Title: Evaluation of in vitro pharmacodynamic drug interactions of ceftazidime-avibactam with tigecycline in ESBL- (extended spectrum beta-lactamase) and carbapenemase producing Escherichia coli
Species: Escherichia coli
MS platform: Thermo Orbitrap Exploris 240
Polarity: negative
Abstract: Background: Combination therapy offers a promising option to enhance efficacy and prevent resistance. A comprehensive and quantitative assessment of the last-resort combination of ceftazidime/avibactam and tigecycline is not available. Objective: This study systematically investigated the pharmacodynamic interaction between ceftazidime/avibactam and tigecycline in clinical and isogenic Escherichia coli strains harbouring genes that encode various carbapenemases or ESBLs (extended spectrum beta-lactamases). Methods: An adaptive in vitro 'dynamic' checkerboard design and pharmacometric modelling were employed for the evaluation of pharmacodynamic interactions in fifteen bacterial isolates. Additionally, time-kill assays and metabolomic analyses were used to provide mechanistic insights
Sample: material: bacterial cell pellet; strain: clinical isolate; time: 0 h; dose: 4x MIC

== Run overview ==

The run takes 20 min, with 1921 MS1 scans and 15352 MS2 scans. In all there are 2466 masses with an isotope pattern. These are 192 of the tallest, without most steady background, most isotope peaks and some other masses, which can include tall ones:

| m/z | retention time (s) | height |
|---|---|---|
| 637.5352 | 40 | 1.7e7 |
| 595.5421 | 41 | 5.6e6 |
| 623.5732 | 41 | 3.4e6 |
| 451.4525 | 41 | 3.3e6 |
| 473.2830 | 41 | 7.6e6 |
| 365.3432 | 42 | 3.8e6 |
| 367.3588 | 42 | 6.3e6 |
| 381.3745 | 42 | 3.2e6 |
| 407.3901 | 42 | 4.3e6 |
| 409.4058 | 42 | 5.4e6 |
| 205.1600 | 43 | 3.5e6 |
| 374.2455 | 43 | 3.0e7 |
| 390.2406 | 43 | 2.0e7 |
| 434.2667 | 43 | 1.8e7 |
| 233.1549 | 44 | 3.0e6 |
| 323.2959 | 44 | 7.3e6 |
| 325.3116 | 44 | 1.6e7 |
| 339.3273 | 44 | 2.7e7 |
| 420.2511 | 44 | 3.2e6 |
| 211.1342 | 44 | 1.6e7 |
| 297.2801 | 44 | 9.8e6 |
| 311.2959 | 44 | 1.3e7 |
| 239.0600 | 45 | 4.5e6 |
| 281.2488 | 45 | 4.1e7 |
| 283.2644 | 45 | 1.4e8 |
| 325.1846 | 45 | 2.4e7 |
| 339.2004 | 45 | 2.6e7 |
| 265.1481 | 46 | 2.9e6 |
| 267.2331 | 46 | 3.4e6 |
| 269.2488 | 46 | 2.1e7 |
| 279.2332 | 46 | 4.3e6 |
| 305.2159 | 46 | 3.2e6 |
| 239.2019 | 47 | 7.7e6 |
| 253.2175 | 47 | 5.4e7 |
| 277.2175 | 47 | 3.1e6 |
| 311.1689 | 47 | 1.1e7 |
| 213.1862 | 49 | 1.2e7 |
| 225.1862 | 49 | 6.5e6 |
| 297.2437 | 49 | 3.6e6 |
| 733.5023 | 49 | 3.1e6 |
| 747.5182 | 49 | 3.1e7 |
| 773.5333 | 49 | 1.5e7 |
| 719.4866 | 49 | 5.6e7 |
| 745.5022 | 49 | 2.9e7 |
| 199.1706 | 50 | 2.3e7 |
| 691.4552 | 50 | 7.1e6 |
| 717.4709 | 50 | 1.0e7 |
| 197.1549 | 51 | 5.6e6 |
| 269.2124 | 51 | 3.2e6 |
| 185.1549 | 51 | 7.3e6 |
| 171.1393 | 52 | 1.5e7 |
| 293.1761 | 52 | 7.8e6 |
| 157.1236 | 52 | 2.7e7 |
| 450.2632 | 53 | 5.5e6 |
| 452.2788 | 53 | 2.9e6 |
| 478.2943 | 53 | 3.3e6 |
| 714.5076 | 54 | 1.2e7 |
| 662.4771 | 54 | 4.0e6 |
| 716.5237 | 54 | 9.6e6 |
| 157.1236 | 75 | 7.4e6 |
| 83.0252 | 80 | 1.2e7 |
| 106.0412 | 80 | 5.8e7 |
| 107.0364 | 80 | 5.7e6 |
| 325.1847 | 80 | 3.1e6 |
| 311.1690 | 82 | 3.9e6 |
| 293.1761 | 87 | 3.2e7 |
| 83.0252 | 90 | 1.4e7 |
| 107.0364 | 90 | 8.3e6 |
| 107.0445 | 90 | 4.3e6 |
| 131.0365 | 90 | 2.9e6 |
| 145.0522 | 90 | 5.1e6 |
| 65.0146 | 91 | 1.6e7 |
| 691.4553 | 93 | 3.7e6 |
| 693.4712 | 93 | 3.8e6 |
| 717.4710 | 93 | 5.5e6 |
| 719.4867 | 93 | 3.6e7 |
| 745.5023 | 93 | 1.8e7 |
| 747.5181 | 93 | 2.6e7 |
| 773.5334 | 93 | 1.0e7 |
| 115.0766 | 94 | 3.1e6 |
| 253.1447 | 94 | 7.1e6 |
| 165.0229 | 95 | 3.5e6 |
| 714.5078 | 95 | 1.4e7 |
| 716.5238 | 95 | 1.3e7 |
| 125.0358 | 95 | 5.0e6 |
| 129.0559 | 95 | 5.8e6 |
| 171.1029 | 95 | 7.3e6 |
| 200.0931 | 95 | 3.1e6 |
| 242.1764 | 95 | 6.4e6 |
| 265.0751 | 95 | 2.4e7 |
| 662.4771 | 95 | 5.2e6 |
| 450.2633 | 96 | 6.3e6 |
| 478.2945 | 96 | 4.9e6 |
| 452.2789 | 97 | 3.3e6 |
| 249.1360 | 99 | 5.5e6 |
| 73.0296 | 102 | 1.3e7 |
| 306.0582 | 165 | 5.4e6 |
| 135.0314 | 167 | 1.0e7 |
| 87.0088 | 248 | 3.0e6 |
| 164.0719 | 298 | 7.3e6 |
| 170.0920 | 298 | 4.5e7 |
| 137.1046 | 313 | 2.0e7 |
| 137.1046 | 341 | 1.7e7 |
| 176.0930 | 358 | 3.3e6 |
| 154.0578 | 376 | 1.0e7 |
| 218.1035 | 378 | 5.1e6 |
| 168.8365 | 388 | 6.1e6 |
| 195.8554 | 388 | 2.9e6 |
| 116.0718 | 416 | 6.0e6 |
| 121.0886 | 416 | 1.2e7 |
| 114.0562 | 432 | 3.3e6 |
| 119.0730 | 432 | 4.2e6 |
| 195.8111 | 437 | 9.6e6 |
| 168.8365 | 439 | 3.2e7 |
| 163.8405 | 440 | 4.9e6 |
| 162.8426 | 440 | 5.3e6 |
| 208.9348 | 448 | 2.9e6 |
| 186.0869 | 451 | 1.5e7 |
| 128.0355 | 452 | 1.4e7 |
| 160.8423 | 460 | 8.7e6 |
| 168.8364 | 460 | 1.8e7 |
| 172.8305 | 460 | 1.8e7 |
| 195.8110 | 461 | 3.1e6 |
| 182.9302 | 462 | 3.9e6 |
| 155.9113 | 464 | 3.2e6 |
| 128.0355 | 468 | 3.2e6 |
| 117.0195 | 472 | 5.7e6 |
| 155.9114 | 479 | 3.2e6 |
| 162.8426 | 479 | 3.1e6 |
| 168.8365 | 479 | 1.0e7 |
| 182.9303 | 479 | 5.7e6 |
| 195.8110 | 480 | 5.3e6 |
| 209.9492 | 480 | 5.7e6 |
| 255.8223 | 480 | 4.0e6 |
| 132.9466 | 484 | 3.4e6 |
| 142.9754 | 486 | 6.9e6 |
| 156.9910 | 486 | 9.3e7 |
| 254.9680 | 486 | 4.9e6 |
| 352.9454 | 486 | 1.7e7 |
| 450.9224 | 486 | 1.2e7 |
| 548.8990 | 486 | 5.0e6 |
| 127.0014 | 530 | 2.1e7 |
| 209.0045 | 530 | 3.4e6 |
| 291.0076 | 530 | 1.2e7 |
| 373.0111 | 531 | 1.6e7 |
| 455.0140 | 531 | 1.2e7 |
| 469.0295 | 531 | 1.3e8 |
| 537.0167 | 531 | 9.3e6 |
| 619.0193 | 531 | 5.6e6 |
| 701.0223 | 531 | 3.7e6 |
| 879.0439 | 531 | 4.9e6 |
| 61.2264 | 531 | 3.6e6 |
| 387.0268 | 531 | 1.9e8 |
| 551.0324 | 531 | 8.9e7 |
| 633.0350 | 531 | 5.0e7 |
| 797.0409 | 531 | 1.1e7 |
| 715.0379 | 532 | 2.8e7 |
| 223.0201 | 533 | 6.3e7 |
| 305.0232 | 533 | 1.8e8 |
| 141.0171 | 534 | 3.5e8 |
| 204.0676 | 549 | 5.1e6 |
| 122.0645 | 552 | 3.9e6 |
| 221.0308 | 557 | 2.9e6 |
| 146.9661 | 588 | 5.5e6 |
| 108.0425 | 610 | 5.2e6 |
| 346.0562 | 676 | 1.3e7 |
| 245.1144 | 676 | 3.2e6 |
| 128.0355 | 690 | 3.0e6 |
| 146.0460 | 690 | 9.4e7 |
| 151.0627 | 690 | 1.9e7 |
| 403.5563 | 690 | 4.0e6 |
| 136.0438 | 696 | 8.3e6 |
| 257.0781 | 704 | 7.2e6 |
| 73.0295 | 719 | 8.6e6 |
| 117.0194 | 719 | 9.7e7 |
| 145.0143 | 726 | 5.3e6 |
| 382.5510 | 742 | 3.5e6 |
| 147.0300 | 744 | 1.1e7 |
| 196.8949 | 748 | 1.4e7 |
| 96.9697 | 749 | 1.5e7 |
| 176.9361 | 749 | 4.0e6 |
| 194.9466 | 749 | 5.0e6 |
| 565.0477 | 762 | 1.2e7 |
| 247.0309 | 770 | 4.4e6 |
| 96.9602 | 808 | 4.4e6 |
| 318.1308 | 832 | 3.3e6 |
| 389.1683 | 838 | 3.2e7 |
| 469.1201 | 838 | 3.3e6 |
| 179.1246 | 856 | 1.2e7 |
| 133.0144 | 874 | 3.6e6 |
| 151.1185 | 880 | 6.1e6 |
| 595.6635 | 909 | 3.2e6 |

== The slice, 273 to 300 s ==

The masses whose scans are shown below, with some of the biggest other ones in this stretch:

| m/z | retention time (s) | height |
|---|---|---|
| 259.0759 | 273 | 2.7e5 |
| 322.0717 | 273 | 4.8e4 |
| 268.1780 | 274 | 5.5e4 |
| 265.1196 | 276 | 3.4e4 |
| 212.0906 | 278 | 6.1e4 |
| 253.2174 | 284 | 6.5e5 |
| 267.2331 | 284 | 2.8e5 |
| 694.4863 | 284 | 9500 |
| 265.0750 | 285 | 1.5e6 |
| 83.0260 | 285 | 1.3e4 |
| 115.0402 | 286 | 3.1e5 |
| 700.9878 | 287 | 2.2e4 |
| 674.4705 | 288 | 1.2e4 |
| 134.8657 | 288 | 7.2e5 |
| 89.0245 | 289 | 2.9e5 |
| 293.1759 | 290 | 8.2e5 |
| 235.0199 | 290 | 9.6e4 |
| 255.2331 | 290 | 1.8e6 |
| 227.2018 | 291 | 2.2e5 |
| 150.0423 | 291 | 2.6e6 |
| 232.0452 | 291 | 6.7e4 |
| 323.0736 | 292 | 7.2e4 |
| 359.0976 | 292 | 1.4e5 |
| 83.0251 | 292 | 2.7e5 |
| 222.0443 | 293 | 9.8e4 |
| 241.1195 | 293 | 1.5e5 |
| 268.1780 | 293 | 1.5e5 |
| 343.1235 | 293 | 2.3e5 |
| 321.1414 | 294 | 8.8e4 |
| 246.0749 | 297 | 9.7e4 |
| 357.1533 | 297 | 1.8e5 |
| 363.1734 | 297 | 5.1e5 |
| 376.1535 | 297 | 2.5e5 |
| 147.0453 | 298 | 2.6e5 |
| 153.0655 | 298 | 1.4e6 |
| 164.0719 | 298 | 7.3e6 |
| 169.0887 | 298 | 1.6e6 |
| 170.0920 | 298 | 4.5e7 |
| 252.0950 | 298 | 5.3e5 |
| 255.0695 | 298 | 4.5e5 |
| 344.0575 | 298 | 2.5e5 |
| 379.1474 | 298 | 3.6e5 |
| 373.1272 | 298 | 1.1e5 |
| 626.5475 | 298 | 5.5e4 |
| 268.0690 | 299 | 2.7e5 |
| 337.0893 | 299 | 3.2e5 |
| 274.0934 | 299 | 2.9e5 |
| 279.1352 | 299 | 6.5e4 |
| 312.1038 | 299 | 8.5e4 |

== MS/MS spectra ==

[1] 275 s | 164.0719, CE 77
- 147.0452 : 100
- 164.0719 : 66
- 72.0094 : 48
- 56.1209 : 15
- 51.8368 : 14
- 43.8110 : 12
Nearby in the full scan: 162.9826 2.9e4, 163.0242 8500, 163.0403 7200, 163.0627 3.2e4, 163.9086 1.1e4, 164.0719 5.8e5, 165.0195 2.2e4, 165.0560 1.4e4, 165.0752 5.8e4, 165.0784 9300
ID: Losses from the precursor: NH3 to 147.0452. Phenylalanine, NC(Cc1ccccc1)C(=O)O; C9H11NO2, [M-H]-. No standard was run. Estimated probability 0.97. Likely class: Carboxylic acids and derivatives.
Structure candidates for C9H11NO2 [M-H]-, most likely first: Phenylalanine, NC(Cc1ccccc1)C(=O)O: 0.97; other: 0.03

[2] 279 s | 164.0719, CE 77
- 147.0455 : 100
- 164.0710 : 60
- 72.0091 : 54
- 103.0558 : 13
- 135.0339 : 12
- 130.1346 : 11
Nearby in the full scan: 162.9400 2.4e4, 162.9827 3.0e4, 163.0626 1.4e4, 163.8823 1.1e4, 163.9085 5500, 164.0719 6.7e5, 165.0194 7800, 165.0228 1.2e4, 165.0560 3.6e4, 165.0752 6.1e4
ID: Phenylalanine, NC(Cc1ccccc1)C(=O)O; C9H11NO2, [M-H]-. No standard was run. Estimated probability 0.96. Likely class: Carboxylic acids and derivatives.
Structure candidates for C9H11NO2 [M-H]-, most likely first: Phenylalanine, NC(Cc1ccccc1)C(=O)O: 0.96; other: 0.04

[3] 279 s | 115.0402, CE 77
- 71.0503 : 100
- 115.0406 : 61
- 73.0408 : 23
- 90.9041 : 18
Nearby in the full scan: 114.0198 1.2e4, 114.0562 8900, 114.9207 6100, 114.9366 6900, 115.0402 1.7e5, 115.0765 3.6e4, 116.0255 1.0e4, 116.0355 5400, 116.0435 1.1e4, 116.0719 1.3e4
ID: C5H7O3-; most likely C5H8O3 as [M-H]-. No structure assigned. Estimated probability 0.96.

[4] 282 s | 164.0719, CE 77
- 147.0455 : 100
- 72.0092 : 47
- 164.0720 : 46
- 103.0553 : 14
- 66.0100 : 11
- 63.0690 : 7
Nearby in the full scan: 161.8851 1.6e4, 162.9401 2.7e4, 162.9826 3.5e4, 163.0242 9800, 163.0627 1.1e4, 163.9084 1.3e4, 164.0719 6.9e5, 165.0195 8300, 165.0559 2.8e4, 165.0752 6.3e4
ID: Phenylalanine, NC(Cc1ccccc1)C(=O)O; C9H11NO2, [M-H]-. No standard was run. Estimated probability 0.96.
Structure candidates for C9H11NO2 [M-H]-, most likely first: Phenylalanine, NC(Cc1ccccc1)C(=O)O: 0.96; other: 0.04

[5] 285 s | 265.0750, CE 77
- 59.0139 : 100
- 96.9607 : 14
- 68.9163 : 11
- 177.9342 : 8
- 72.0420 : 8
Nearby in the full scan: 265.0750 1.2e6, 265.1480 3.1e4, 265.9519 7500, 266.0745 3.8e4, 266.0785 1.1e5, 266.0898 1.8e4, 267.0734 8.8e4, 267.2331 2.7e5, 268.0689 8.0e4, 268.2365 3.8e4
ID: Tentative composition C10H17O6S-. Estimated probability 0.51.

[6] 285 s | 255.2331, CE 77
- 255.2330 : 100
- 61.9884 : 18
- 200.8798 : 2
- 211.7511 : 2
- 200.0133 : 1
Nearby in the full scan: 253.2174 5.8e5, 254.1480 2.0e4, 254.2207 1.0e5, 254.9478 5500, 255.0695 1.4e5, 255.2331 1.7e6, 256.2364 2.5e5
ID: Ion formula C16H31O2-; adduct and structure open.

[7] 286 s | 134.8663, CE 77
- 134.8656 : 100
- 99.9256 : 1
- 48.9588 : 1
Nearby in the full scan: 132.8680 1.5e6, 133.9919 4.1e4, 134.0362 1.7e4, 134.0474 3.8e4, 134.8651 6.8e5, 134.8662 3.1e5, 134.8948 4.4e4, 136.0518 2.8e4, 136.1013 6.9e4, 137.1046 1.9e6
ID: Likely inorganic or metal-containing ion. This scan alone may not settle the call. Estimated probability 0.78.

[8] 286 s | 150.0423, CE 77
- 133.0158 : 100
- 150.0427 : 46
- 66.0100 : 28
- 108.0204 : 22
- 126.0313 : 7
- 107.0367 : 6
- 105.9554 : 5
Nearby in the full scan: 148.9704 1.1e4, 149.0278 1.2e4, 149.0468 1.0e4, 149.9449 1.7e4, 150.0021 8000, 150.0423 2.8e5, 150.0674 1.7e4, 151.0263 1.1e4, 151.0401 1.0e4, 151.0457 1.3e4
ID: C5H5N5O, seen as [M-H]-. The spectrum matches guanine, Nc1nc(=O)c2[nH]cnc2[nH]1 (MSI level 2).

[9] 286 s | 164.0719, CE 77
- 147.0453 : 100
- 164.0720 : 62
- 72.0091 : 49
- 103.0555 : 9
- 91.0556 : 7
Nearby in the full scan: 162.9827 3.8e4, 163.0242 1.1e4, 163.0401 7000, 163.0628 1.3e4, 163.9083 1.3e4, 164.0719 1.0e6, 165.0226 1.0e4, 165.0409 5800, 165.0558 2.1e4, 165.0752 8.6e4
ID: Phenylalanine, NC(Cc1ccccc1)C(=O)O; C9H11NO2, [M-H]-. No standard was run. Estimated probability 0.97.
Structure candidates for C9H11NO2 [M-H]-, most likely first: Phenylalanine, NC(Cc1ccccc1)C(=O)O: 0.97; other: 0.03

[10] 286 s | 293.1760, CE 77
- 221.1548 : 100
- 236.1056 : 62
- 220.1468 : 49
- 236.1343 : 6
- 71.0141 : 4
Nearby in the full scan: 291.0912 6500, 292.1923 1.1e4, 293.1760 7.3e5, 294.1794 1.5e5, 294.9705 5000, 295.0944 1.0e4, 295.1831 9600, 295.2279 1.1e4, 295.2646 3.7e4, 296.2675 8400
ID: Precursor ion composition C17H25O4-; no structure assigned.

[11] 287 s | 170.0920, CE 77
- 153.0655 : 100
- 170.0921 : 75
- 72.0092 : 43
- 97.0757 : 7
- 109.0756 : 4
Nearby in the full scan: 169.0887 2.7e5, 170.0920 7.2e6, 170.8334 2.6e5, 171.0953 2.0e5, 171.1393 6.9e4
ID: Losses from the precursor: NH3 to 153.0655.

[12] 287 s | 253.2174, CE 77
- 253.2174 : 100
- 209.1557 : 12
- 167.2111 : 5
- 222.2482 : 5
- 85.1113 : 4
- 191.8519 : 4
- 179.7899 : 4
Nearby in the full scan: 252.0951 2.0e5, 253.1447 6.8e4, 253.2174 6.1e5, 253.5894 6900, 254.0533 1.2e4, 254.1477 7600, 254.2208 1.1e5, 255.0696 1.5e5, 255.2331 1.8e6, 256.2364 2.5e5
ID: Tentatively the lipid FA 16:1 (C16H30O2, [M-H]-).

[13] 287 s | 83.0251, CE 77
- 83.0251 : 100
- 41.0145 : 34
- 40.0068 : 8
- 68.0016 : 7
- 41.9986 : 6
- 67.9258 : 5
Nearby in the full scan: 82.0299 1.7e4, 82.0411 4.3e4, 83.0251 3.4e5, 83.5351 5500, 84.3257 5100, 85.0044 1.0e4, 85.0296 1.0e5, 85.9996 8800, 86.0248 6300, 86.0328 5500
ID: C3H3N2O-; most likely C3H4N2O as [M-H]-. No structure assigned. Estimated probability 0.97.
Structure candidates for C3H4N2O [M-H]-, most likely first: N-cyanoacetamide, CC(=O)NC#N: 0.43; other: 0.57

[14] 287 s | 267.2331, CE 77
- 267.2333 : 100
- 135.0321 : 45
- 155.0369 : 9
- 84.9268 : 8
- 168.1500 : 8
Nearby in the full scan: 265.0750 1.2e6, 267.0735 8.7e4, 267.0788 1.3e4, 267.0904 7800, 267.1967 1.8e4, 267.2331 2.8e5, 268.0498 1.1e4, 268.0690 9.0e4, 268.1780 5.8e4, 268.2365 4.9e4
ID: Ion formula C17H31O2-; adduct and structure open.

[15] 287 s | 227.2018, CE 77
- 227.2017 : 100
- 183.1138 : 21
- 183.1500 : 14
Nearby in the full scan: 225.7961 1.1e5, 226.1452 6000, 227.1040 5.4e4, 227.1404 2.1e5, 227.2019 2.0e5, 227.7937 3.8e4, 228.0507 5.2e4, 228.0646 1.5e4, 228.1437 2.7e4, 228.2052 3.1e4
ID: Ion formula C14H27O2-; adduct and structure open. This scan alone may not settle the call. The spectrum may be mixed.

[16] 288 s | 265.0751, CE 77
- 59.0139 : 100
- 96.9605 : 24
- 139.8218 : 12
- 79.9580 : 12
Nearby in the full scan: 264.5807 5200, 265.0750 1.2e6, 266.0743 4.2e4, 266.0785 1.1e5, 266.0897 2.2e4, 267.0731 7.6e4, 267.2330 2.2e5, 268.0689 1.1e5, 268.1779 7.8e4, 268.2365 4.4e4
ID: Ion formula C10H17O6S-; adduct and structure open. This scan alone may not settle the call. Estimated probability 0.91.

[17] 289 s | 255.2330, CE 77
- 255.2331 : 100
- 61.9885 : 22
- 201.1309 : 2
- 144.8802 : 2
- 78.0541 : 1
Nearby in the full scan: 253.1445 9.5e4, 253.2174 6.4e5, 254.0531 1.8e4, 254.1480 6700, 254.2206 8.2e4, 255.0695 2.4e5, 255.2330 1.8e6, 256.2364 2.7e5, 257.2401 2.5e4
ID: Ion formula C16H31O2-; adduct and structure open.

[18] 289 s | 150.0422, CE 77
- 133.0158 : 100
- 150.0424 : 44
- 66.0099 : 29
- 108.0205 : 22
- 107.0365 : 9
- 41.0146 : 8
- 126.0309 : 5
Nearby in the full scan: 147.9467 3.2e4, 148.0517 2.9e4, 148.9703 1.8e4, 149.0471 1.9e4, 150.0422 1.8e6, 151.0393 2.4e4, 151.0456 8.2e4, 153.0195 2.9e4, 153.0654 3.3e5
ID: [M-H]-, C5H5N5O, c1(=O)nc(N)[nH]c2nc[nH]c12, guanine [level 2]

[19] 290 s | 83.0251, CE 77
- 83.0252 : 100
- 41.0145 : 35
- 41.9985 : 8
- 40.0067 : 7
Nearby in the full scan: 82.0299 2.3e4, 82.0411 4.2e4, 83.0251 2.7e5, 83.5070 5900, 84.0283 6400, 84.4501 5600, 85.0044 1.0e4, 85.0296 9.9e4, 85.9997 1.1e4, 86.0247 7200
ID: C3H3N2O-; most likely C3H4N2O as [M-H]-. No structure assigned. Estimated probability 0.96.
Structure candidates for C3H4N2O [M-H]-, most likely first: N-cyanoacetamide, CC(=O)NC#N: 0.24; other: 0.76

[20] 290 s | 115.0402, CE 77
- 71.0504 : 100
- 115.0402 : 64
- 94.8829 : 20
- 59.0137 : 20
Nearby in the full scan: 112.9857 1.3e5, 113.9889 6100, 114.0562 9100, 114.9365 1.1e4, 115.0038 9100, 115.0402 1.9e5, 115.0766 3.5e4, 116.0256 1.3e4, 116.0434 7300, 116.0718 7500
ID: C5H7O3-; most likely C5H8O3 as [M-H]-. No structure assigned. Estimated probability 0.93.

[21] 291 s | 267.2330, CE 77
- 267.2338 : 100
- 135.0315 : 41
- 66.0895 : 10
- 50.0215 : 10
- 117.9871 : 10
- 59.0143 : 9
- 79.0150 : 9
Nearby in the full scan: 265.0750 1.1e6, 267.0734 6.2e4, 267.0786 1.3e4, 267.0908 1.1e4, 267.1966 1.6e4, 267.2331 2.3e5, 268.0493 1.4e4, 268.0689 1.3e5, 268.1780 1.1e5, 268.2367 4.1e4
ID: Ion formula C17H31O2-; adduct and structure open. This scan alone may not settle the call.

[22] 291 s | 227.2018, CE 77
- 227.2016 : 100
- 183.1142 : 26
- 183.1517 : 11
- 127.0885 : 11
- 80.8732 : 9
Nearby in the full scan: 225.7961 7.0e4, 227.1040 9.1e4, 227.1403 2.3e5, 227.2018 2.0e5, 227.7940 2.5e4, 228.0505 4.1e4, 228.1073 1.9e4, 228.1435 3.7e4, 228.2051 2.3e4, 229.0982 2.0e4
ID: Ion formula C14H27O2-; adduct and structure open. The spectrum may be mixed.

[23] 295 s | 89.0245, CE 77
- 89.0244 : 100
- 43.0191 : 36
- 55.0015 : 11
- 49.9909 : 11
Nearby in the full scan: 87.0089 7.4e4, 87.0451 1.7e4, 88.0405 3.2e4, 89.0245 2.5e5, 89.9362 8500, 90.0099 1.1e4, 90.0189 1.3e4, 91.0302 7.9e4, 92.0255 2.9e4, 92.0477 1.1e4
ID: Ion formula C3H5O3-; adduct and structure open. May be an in-source fragment. Estimated probability 1.00.

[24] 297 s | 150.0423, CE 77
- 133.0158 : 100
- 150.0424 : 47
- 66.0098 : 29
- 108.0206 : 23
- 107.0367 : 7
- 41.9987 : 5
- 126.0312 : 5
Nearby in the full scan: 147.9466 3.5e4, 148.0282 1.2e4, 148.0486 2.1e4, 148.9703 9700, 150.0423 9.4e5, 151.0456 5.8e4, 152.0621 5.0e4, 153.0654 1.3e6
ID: Ion formula C5H4N5O-; adduct and structure open. Estimated probability 0.99.

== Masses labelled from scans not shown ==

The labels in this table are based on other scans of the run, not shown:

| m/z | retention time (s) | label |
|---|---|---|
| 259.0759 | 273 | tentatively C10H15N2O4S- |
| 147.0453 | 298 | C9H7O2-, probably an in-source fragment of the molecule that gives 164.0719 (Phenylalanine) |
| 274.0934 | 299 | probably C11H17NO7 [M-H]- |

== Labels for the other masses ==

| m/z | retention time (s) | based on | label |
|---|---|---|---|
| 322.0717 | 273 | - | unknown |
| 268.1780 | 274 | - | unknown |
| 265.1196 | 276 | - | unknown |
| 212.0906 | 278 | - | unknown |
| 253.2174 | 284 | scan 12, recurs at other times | tentatively FA 16:1, C16H30O2 [M-H]- (perhaps background, or a peak's tail) |
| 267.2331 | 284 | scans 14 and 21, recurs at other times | probably C17H31O2- (perhaps background, or a peak's tail) |
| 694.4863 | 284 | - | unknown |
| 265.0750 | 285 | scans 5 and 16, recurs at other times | tentatively C10H17O6S- (perhaps background, or a peak's tail) |
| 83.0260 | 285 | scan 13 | probably C3H4N2O [M-H]- |
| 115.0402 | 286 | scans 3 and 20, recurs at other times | probably C5H8O3 [M-H]- (perhaps background, or a peak's tail) |
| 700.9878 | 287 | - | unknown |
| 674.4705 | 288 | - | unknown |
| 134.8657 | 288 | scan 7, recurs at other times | probably an inorganic or metal-containing ion (perhaps background, or a peak's tail) |
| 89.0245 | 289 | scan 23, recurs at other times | C3H5O3- (perhaps background, or a peak's tail) |
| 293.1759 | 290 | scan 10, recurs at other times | C17H25O4- (perhaps background, or a peak's tail) |
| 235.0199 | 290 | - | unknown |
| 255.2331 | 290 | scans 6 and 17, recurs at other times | probably C16H31O2- (perhaps background, or a peak's tail) |
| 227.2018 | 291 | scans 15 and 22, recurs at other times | probably C14H27O2- (the spectrum may be mixed) (perhaps background, or a peak's tail) |
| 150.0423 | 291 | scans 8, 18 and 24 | putatively guanine, C5H5N5O [M-H]- |
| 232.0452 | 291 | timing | probably [M-H+CH3COONa]- of the molecule that gives 150.0423 (putatively guanine) |
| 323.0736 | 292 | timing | probably [2M+Na-2H]- of the molecule that gives 150.0423 (putatively guanine) |
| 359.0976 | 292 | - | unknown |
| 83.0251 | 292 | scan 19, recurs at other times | probably C3H4N2O [M-H]- (perhaps background, or a peak's tail) |
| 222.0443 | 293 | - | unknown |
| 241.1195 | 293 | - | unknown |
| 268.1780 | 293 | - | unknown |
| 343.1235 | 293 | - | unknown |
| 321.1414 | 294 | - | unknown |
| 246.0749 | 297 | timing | probably [M-H+CH3COONa]- of the molecule that gives 164.0719 (Phenylalanine) |
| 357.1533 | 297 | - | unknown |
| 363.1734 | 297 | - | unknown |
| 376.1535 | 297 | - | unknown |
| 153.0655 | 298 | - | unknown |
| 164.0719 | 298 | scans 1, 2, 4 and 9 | Phenylalanine, C9H11NO2 [M-H]- |
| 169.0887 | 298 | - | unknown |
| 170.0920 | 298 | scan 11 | unknown |
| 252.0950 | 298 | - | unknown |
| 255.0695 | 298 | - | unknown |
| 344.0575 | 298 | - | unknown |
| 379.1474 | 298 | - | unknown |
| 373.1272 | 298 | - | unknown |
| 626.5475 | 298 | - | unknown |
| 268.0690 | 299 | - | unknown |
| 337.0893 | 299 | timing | probably [M+NO3]- of the molecule that gives 274.0934 (C11H17NO7) |
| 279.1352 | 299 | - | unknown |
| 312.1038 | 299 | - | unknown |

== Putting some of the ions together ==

- At 291 s, 3 masses probably come from one molecule, putatively guanine (C5H5N5O): 150.0423 [M-H]-, 232.0452 [M-H+CH3COONa]- and 323.0736 [2M+Na-2H]-.
- At 298 s, 3 masses probably come from one molecule, Phenylalanine (C9H11NO2): 164.0719 [M-H]-, 246.0749 [M-H+CH3COONa]- and 147.0453 fragment.
- At 299 s, 2 masses probably come from one molecule, C11H17NO7: 274.0934 [M-H]- and 337.0893 [M+NO3]-.